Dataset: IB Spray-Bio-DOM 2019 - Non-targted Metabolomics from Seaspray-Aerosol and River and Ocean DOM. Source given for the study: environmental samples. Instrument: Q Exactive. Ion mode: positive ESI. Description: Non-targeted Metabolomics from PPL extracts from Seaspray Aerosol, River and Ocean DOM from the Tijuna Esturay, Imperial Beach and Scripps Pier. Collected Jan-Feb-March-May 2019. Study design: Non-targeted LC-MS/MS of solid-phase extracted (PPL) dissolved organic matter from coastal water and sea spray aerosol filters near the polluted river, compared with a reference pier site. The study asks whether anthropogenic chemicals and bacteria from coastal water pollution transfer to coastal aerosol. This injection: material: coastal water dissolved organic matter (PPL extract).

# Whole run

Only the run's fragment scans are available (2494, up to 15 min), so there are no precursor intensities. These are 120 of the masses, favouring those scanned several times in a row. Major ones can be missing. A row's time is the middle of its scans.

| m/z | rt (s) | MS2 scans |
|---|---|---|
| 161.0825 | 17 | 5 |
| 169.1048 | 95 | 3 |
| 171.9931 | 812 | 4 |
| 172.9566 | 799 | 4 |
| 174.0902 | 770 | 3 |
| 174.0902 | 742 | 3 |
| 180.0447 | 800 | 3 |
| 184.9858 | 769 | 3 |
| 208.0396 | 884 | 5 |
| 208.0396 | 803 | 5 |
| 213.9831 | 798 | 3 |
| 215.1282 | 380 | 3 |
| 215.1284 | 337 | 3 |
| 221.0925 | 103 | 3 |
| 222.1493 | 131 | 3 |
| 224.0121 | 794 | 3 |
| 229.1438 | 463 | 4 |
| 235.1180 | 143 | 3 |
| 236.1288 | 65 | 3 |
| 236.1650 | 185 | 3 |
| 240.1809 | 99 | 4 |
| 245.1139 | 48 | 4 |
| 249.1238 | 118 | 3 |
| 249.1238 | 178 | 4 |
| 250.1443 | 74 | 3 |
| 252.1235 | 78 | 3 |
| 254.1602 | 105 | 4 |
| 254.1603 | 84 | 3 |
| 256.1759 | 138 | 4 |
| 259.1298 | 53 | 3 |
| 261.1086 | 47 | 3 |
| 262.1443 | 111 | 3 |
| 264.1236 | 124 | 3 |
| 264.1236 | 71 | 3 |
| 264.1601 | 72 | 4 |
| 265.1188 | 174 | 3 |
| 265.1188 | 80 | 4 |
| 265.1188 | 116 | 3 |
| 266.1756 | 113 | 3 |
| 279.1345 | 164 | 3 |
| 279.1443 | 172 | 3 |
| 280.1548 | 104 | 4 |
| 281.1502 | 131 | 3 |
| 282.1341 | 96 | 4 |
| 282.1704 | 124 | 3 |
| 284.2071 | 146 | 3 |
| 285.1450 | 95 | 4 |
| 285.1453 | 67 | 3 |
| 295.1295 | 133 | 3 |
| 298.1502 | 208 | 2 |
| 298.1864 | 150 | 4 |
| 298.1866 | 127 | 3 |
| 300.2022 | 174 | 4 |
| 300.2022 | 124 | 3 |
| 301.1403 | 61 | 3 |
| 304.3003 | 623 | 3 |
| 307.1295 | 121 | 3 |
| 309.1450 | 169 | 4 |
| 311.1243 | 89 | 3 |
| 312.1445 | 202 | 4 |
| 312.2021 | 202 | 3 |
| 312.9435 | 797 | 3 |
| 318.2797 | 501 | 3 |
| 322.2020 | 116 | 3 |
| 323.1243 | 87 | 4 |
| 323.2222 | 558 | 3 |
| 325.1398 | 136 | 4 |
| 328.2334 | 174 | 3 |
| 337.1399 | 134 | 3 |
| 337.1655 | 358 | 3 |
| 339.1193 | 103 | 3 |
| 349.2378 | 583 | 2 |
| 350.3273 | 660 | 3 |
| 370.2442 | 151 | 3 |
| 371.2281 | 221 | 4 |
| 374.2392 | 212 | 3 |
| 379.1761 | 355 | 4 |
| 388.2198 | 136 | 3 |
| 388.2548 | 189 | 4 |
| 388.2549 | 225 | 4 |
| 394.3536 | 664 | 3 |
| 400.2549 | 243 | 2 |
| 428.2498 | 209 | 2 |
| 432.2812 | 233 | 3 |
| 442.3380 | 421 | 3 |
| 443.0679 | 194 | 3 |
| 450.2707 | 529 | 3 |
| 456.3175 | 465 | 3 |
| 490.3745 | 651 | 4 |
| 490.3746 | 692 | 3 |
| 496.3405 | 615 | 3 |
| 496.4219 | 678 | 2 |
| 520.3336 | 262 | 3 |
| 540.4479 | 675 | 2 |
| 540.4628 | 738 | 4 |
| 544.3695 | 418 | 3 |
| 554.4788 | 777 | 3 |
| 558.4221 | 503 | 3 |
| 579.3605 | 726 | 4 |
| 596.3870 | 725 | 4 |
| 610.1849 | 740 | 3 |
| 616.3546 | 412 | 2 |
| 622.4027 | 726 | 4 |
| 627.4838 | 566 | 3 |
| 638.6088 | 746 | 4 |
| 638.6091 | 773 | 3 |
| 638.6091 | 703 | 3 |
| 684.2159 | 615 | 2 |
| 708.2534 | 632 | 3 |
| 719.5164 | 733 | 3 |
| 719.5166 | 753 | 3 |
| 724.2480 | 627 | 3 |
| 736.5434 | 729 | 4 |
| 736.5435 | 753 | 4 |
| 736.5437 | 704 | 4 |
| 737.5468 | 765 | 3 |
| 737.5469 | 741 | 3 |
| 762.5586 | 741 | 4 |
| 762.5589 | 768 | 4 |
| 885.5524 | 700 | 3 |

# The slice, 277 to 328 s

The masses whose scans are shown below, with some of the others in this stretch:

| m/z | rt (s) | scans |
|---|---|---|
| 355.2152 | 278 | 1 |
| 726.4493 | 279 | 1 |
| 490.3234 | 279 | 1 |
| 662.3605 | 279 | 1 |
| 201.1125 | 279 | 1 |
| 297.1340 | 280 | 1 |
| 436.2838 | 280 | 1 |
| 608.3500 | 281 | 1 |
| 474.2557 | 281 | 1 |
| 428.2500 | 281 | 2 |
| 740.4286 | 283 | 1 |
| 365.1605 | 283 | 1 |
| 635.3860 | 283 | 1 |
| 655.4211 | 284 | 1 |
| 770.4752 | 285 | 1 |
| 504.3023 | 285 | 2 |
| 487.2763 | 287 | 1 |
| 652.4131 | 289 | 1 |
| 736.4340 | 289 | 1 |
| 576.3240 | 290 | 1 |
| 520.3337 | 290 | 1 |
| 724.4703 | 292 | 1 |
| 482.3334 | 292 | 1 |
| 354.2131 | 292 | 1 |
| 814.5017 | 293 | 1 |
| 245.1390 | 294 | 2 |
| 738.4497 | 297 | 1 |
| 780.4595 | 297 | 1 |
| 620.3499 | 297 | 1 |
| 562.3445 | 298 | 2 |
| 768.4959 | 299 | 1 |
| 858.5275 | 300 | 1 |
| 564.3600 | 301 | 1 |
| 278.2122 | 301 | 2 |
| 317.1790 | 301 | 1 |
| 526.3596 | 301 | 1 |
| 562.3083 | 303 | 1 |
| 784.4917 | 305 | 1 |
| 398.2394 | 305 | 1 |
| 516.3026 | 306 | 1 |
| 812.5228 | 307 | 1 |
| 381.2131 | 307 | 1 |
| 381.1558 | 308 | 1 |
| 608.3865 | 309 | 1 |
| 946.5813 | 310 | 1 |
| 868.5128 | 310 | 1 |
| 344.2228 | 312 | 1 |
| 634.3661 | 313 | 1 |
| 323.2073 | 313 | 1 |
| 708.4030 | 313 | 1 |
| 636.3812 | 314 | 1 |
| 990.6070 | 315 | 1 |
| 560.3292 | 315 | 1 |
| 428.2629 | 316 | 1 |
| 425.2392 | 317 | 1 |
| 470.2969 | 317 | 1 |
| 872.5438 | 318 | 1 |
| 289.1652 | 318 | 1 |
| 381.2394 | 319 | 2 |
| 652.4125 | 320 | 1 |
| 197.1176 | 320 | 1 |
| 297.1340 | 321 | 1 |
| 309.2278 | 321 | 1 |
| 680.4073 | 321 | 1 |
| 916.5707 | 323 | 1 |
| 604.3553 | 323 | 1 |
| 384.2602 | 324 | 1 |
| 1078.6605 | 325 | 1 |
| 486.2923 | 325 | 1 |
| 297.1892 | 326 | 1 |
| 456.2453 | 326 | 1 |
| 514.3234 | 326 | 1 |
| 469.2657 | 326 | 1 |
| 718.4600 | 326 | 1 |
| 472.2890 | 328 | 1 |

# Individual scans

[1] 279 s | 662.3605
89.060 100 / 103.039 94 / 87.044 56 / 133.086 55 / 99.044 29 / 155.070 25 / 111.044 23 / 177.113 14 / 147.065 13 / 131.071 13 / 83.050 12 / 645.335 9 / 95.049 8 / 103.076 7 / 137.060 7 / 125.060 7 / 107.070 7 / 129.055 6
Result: Assigned product ions: 103.039 C4H7O3+, 99.044 C5H7O2+, 89.060 C4H9O2+, 87.044 C4H7O2+. C28H56NO16+; most likely C28H52O16 as [M+NH4]+. No structure assigned. Estimated probability 0.95.

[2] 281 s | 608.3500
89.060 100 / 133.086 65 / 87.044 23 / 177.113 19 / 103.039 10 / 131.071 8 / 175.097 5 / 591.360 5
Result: C25H54NO15+; most likely C25H50O15 as [M+NH4]+. No structure assigned. Estimated probability 0.91. Likely class: Organooxygen compounds.
Chance of each structure for C25H50O15 [M+NH4]+: 0.13 OCCOCCOCCOCCOCCOCCOCCOCCOCCOCCOC1OCC(O)C(O)C1O (in silico); 0.06 OCCOCCOCCOCCOCCOCCOCCOCCOCCOCCOC1OC(CO)C(O)C1O (in silico); 0.04 O=C(O)OCCOCCOCCOCCOCCOCCOCCOCCOCCOCCOCCOCCO; 0.77 something else

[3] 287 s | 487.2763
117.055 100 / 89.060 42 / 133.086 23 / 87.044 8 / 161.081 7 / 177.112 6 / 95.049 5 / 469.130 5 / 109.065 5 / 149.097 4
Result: C21H43O12+; most likely C21H42O12 as [M+H]+. No structure assigned. Estimated probability 0.96.
Chance of each structure for C21H42O12 [M+H]+: 0.18 COC(=O)COCCOCCOCCOCCOCCOCCOCCOCCOCCO; 0.82 something else

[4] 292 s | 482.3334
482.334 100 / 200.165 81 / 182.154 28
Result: Assigned ions: 200.165 C11H22NO2+, 182.154 C11H20NO+. Composition C23H48NO9+; not identified further. Estimated probability 0.91.

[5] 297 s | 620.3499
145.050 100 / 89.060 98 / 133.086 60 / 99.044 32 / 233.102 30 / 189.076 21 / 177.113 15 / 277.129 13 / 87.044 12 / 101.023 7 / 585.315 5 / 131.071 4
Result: Fragments: 145.050 C6H9O4+, 89.060 C4H9O2+. C26H54NO15+; most likely C26H50O15 as [M+NH4]+. No structure assigned. Estimated probability 0.99.
Chance of each structure for C26H50O15 [M+NH4]+: 0.13 O=C(O)CCC(=O)OCCOCCOCCOCCOCCOCCOCCOCCOCCOCCOCCO (in silico); 0.87 something else

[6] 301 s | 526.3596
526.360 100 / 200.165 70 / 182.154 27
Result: Fragment formulas: 200.165 C11H22NO2+, 182.154 C11H20NO+. Best ion formula, uncertain: C25H52NO10+. Estimated probability 0.79.

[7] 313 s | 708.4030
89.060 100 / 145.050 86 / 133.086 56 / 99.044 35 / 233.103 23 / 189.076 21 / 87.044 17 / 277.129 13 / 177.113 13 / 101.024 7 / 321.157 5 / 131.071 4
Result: Assigned product ions: 233.103 C10H17O6+, 189.076 C8H13O5+, 145.050 C6H9O4+, 99.044 C5H7O2+, 89.060 C4H9O2+, 87.044 C4H7O2+. C30H62NO17+; most likely C30H58O17 as [M+NH4]+. No structure assigned. Estimated probability 0.98. Likely class: Carboxylic acids and derivatives.
Chance of each structure for C30H58O17 [M+NH4]+: 0.11 O=C(O)CCC(=O)OCCOCCOCCOCCOCCOCCOCCOCCOCCOCCOCCOCCOCCO (in silico); 0.89 something else

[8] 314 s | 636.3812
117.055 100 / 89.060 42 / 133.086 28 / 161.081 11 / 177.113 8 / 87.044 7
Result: [M+NH4]+ of C27H54O15, probably COC(=O)COCCOCCOCCOCCOCCOCCOCCOCCOCCOCCOCCOCCO. Estimated probability 0.74. Likely class: Carboxylic acids and derivatives.
Chance of each structure for C27H54O15 [M+NH4]+: 0.74 COC(=O)COCCOCCOCCOCCOCCOCCOCCOCCOCCOCCOCCOCCO; 0.06 O=C(O)CCOCCOCCOCCOCCOCCOCCOCCOCCOCCOCCOCCOCCO; 0.20 something else

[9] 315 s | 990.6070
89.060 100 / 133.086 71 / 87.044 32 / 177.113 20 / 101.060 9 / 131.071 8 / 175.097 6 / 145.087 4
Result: Small ions: 131.071 C6H11O3+, 101.060 C5H9O2+, 89.060 C4H9O2+, 87.044 C4H7O2+. Possible markers: 89.060 (polyethylene glycol unit).

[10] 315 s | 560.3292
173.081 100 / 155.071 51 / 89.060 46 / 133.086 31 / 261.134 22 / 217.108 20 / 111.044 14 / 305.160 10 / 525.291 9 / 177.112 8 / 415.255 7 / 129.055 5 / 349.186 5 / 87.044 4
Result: Tentatively O=C(O)CCCCC(=O)OCCOCCOCCOCCOCCOCCOCCOCCOCCO or a related isomer (C24H46O13, [M+NH4]+). Estimated probability 0.51.
Chance of each structure for C24H46O13 [M+NH4]+: 0.41 O=C(O)CCCCC(=O)OCCOCCOCCOCCOCCOCCOCCOCCOCCO; 0.59 something else

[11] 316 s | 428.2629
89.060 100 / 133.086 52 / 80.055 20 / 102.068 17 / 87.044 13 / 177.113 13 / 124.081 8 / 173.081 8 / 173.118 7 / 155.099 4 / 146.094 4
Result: Small ions: 173.118 C9H17O3+, 173.081 C8H13O4+, 89.060 C4H9O2+, 87.044 C4H7O2+. Possible markers: 89.060 (polyethylene glycol unit). Candidate ion formulas, none certain: C20H39NNaO7+ 0.09.

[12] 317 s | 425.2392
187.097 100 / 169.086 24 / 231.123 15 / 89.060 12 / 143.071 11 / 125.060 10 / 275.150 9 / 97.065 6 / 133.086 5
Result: Best ion formula, uncertain: C19H37O10+. This ion alone may not settle the call. Estimated probability 0.84.

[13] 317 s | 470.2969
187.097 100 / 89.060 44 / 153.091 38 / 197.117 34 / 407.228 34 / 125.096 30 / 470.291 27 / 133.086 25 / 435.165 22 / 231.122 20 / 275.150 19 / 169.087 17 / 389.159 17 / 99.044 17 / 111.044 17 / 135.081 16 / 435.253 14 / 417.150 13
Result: Best ion formula, uncertain: C21H44NO10+. This ion alone may not settle the call. Estimated probability 0.68.

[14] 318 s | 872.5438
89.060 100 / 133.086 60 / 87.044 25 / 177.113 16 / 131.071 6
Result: [M+NH4]+ of C38H78O20, probably OCCOCCOCCOCCOCCOCCOCCOCCOCCOCCOCCOCCOCCOCCOCCOCCOCCOCCOCCO. Estimated probability 0.73. Likely class: Organooxygen compounds.
Chance of each structure for C38H78O20 [M+NH4]+: 0.73 OCCOCCOCCOCCOCCOCCOCCOCCOCCOCCOCCOCCOCCOCCOCCOCCOCCOCCOCCO; 0.27 something else

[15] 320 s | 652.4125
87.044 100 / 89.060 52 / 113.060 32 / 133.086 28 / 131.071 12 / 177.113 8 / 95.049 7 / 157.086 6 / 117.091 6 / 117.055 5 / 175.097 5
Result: Peaks explained: 177.113 C8H17O4+, 131.071 C6H11O3+, 113.060 C6H9O2+, 95.049 C6H7O+, 89.060 C4H9O2+, 87.044 C4H7O2+. Tentatively HO-PEG14-OH, OCCOCCOCCOCCOCCOCCOCCOCCOCCOCCOCCOCCOCCOCCO (C28H58O15, [M+NH4]+). Estimated probability 0.69. Likely class: Organooxygen compounds.
Chance of each structure for C28H58O15 [M+NH4]+: 0.69 HO-PEG14-OH, OCCOCCOCCOCCOCCOCCOCCOCCOCCOCCOCCOCCOCCOCCO; 0.31 something else

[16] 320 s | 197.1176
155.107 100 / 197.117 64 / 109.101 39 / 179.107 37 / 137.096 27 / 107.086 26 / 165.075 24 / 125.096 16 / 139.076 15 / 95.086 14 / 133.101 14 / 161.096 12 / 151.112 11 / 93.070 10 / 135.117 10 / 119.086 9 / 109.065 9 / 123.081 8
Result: Fragments: 179.107 C11H15O2+, 155.107 C9H15O2+, 137.096 C9H13O+, 125.096 C8H13O+, 109.101 C8H13+, 107.086 C8H11+. Composition C11H17O3+; not identified further. Estimated probability 1.00.

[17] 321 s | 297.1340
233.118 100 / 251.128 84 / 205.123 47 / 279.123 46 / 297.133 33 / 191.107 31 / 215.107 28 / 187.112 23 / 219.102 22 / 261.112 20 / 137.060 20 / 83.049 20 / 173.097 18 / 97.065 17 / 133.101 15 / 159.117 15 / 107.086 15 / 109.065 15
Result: Fragments: 251.128 C14H19O4+, 233.118 C14H17O3+. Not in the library, but it fragments like a known compound (CC1C(=O)OC2C1CCC1(C)C(=O)C(=O)C(O)C(C)C21) offset by +15.9949 = +O. So [M+H]+ of C15H20O6. The link is tentative.

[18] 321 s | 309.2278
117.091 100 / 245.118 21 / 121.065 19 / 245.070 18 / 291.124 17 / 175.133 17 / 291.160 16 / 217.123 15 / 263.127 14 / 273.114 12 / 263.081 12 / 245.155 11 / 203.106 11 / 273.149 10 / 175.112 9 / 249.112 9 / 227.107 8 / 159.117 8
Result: Assigned product ions: 175.133 C9H19O3+, 121.065 C8H9O+, 117.091 C6H13O2+. Best ion formula, uncertain: C15H33O6+.

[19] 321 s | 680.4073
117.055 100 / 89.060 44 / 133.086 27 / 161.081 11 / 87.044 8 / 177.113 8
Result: Peaks explained: 117.055 C5H9O3+, 89.060 C4H9O2+. Tentatively COC(=O)COCCOCCOCCOCCOCCOCCOCCOCCOCCOCCOCCOCCOCCO (C29H58O16, [M+NH4]+). Estimated probability 0.69. Likely class: Carboxylic acids and derivatives.
Chance of each structure for C29H58O16 [M+NH4]+: 0.69 COC(=O)COCCOCCOCCOCCOCCOCCOCCOCCOCCOCCOCCOCCOCCO; 0.03 O=C(O)CCOCCOCCOCCOCCOCCOCCOCCOCCOCCOCCOCCOCCOCCO; 0.28 something else

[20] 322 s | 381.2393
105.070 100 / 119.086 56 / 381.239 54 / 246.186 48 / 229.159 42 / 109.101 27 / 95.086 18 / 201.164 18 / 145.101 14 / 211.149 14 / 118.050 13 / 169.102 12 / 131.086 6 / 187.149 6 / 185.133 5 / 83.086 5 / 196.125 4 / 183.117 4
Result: C20H33N2O5+ fits the precursor's mass; [M+H]+ of C20H32N2O5. Structure not assigned.

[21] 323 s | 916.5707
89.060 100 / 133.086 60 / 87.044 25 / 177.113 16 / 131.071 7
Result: [M+NH4]+ of C40H82O21, probably OCCOCCOCCOCCOCCOCCOCCOCCOCCOCCOCCOCCOCCOCCOCCOCCOCCOCCOCCOCCO. Estimated probability 0.77. Likely class: Organooxygen compounds.
Chance of each structure for C40H82O21 [M+NH4]+: 0.77 OCCOCCOCCOCCOCCOCCOCCOCCOCCOCCOCCOCCOCCOCCOCCOCCOCCOCCOCCOCCO; 0.23 something else

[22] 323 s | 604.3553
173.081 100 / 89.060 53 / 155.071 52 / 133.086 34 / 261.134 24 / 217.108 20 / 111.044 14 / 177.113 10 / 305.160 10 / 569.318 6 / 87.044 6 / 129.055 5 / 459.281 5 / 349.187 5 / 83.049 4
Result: C26H54NO14+; most likely C26H50O14 as [M+NH4]+. No structure assigned. Estimated probability 0.99.
Chance of each structure for C26H50O14 [M+NH4]+: 0.43 O=C(O)CCCCC(=O)OCCOCCOCCOCCOCCOCCOCCOCCOCCOCCO; 0.57 something else

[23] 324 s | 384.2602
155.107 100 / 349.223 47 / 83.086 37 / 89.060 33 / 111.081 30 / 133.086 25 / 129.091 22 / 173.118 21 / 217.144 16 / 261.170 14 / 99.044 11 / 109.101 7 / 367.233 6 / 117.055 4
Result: Peaks explained: 349.223 C17H33O7+, 155.107 C9H15O2+. C17H38NO8+; most likely C17H34O8 as [M+NH4]+. No structure assigned. Estimated probability 0.99.

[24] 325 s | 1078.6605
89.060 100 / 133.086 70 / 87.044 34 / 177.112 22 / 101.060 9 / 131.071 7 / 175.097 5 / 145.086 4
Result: Assigned product ions: 177.112 C8H17O4+, 175.097 C8H15O4+, 131.071 C6H11O3+, 101.060 C5H9O2+, 89.060 C4H9O2+, 87.044 C4H7O2+. Best ion formula, uncertain: C47H100NO25+. Estimated probability 0.61.
Chance of each structure for C47H96O25 [M+NH4]+: 0.07 OCCOCCOCCOCCOCCOCCOCCOCCOCCOCCOCCOCCOCCOCCOCCOCCOCCOCCOCCOCCOCCOCCOCC(O)CO (in silico); 0.05 COC(O)COCCOCCOCCOCCOCCOCCOCCOCCOCCOCCOCCOCCOCCOCCOCCOCCOCCOCCOCCOCCOCCOCCO; 0.88 something else

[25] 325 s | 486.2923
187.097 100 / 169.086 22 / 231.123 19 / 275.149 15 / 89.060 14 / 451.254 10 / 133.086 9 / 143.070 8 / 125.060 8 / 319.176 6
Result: Peaks explained: 231.123 C11H19O5+, 187.097 C9H15O4+, 169.086 C9H13O3+. C21H44NO11+; most likely C21H40O11 as [M+NH4]+. No structure assigned. Estimated probability 0.95.
Chance of each structure for C21H40O11 [M+NH4]+: 0.16 O=C(O)CCCCCC(=O)OCCOCCOCCOCCOCCOCCOCCO (in silico); 0.84 something else

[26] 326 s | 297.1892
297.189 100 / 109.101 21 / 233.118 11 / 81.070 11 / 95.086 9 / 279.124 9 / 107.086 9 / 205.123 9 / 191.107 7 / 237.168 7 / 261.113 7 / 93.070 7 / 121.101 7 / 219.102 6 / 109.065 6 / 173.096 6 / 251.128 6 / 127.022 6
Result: Mass differences fit C2H4O2 to 237.168. Best ion formula, uncertain: C16H26NO4+. The selected precursor is its M+1 isotope peak. Estimated probability 0.61.

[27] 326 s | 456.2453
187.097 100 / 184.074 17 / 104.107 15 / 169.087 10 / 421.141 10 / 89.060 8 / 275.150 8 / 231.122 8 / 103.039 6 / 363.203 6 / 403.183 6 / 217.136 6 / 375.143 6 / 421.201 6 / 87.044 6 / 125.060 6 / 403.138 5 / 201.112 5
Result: Small ions: 169.087 C9H13O3+, 104.107 C5H14NO+, 103.039 C4H7O3+, 89.060 C4H9O2+, 87.044 C4H7O2+. Candidate ion formulas, none certain: C19H38NO11+ 0.38.

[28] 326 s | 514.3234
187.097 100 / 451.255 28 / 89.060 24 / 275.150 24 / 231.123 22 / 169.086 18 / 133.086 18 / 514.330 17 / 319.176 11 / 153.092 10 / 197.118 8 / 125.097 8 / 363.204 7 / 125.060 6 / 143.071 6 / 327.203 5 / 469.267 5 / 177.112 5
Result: C23H48NO11+; most likely C23H44O11 as [M+NH4]+. No structure assigned. Estimated probability 0.88.

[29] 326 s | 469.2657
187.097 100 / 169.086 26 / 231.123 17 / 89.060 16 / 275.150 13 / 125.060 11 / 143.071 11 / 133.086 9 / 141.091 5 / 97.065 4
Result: Comes out with scan 25, and the two masses fit one molecule, C21H40O11, as [M+NH4]+ there and [M+H]+ here. The ion is then C21H41O11+.

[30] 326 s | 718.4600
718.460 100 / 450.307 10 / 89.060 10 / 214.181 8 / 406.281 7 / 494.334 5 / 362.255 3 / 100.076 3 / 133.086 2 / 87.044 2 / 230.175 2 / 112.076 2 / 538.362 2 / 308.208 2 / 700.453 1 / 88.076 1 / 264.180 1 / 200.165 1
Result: Best ion formula, uncertain: C33H68NO15+. This spectrum alone may not be enough to confirm it. Estimated probability 0.60.

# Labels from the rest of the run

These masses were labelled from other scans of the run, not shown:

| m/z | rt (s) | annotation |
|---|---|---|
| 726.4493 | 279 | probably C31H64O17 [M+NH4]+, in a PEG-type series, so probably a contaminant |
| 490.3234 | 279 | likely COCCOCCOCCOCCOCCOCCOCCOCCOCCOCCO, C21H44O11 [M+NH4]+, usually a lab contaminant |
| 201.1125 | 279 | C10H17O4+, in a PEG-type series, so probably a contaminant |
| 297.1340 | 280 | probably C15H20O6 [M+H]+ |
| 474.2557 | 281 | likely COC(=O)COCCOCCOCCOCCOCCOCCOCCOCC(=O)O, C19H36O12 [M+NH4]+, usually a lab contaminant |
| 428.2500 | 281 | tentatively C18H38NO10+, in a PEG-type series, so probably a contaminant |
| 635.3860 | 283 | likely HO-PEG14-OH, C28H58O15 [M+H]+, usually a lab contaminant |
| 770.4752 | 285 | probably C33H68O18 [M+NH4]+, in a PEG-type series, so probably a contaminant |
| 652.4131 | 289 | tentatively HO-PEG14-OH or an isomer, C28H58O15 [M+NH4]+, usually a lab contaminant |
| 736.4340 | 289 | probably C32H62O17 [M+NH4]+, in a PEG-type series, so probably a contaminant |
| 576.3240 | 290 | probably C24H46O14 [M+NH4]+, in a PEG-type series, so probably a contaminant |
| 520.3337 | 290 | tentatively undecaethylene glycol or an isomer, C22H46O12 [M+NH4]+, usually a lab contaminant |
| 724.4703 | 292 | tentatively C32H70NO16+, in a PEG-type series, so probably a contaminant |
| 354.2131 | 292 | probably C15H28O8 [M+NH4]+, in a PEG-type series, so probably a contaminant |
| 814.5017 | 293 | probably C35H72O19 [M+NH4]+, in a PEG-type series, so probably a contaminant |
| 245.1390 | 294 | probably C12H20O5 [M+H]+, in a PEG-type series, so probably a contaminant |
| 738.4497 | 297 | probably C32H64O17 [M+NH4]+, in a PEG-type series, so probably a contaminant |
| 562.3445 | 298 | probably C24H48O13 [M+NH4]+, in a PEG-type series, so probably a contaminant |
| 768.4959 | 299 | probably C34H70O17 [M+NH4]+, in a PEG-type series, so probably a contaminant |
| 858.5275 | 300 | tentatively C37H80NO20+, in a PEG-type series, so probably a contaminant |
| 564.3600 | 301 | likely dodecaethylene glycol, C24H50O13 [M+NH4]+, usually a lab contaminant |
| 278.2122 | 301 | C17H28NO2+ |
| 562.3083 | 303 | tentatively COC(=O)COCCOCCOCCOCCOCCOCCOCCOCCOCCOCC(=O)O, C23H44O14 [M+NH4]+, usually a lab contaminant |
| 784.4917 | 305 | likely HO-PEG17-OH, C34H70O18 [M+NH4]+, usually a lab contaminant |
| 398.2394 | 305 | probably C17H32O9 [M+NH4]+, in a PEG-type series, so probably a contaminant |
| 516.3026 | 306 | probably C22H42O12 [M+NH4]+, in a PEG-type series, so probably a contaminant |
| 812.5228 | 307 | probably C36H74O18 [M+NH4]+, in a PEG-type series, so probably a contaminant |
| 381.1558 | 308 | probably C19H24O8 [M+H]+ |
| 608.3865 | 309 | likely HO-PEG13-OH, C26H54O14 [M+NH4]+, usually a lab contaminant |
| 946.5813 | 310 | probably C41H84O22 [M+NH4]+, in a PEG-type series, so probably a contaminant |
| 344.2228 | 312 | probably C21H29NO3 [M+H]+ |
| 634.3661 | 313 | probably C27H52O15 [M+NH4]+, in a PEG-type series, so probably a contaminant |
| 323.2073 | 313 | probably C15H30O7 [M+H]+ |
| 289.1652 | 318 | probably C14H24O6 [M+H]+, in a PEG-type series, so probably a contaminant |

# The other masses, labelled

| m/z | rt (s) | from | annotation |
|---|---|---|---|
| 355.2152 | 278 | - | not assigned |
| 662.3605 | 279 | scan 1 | probably C28H52O16 [M+NH4]+ |
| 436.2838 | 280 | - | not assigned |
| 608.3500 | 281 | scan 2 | probably C25H50O15 [M+NH4]+ |
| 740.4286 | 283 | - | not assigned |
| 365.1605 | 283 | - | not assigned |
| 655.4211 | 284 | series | likely an ethoxylated polymer, in a series with steps of C2H4O |
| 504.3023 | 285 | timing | probably [M+NH4]+ of the molecule that gives 487.2763 (C21H42O12), in a PEG-type series, so probably a contaminant |
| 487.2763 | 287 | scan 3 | probably C21H42O12 [M+H]+, in a PEG-type series, so probably a contaminant |
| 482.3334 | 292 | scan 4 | C23H48NO9+, in a PEG-type series, so probably a contaminant |
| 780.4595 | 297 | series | likely an ethoxylated polymer, in a series with steps of C2H4O |
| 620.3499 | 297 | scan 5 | probably C26H50O15 [M+NH4]+, in a PEG-type series, so probably a contaminant |
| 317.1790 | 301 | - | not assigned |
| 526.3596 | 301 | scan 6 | tentatively C25H52NO10+, in a PEG-type series, so probably a contaminant |
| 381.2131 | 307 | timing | probably [M+H]+ of the molecule that gives 398.2394 (C17H32O9), in a PEG-type series, so probably a contaminant |
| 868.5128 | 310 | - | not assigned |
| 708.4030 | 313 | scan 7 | probably C30H58O17 [M+NH4]+ |
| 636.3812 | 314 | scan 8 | likely COC(=O)COCCOCCOCCOCCOCCOCCOCCOCCOCCOCCOCCOCCO, C27H54O15 [M+NH4]+, usually a lab contaminant |
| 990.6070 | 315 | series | likely an ethoxylated polymer, in a series with steps of C2H4O |
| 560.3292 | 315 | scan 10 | tentatively O=C(O)CCCCC(=O)OCCOCCOCCOCCOCCOCCOCCOCCOCCO or an isomer, C24H46O13 [M+NH4]+, usually a lab contaminant |
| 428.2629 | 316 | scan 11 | not assigned |
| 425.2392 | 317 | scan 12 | tentatively C19H37O10+, in a PEG-type series, so probably a contaminant |
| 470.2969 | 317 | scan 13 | tentatively C21H44NO10+ |
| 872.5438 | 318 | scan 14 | likely OCCOCCOCCOCCOCCOCCOCCOCCOCCOCCOCCOCCOCCOCCOCCOCCOCCOCCOCCO, C38H78O20 [M+NH4]+, usually a lab contaminant |
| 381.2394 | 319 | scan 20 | probably C20H32N2O5 [M+H]+ |
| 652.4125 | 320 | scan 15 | tentatively HO-PEG14-OH, C28H58O15 [M+NH4]+, usually a lab contaminant |
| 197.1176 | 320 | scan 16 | C11H17O3+ |
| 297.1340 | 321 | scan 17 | probably C15H20O6 [M+H]+ |
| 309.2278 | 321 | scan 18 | tentatively C15H33O6+ |
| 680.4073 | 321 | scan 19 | tentatively COC(=O)COCCOCCOCCOCCOCCOCCOCCOCCOCCOCCOCCOCCOCCO, C29H58O16 [M+NH4]+, usually a lab contaminant |
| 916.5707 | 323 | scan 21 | likely OCCOCCOCCOCCOCCOCCOCCOCCOCCOCCOCCOCCOCCOCCOCCOCCOCCOCCOCCOCCO, C40H82O21 [M+NH4]+, usually a lab contaminant |
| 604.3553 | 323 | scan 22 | probably C26H50O14 [M+NH4]+, in a PEG-type series, so probably a contaminant |
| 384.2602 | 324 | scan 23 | probably C17H34O8 [M+NH4]+, in a PEG-type series, so probably a contaminant |
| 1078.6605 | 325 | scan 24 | tentatively C47H100NO25+ |
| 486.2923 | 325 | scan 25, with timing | probably [M+NH4]+ of the molecule that gives 469.2657 (C21H40O11), in a PEG-type series, so probably a contaminant |
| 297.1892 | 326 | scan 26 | perhaps an isotope peak of C16H26NO4+ |
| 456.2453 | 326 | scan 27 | not assigned |
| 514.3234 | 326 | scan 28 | probably C23H44O11 [M+NH4]+ |
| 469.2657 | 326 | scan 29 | probably C21H40O11 [M+H]+, in a PEG-type series, so probably a contaminant |
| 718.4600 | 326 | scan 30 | tentatively C33H68NO15+ |
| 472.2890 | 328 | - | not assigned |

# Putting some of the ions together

- At 287 s, 2 masses probably come from one molecule, C21H42O12, in a PEG-type series, so probably a contaminant: 487.2763 [M+H]+ and 504.3023 [M+NH4]+.
- At 305 s, 2 masses probably come from one molecule, C17H32O9, in a PEG-type series, so probably a contaminant: 398.2394 [M+NH4]+ and 381.2131 [M+H]+.
- At 326 s, 2 masses probably come from one molecule, C21H40O11, in a PEG-type series, so probably a contaminant: 469.2657 [M+H]+ and 486.2923 [M+NH4]+.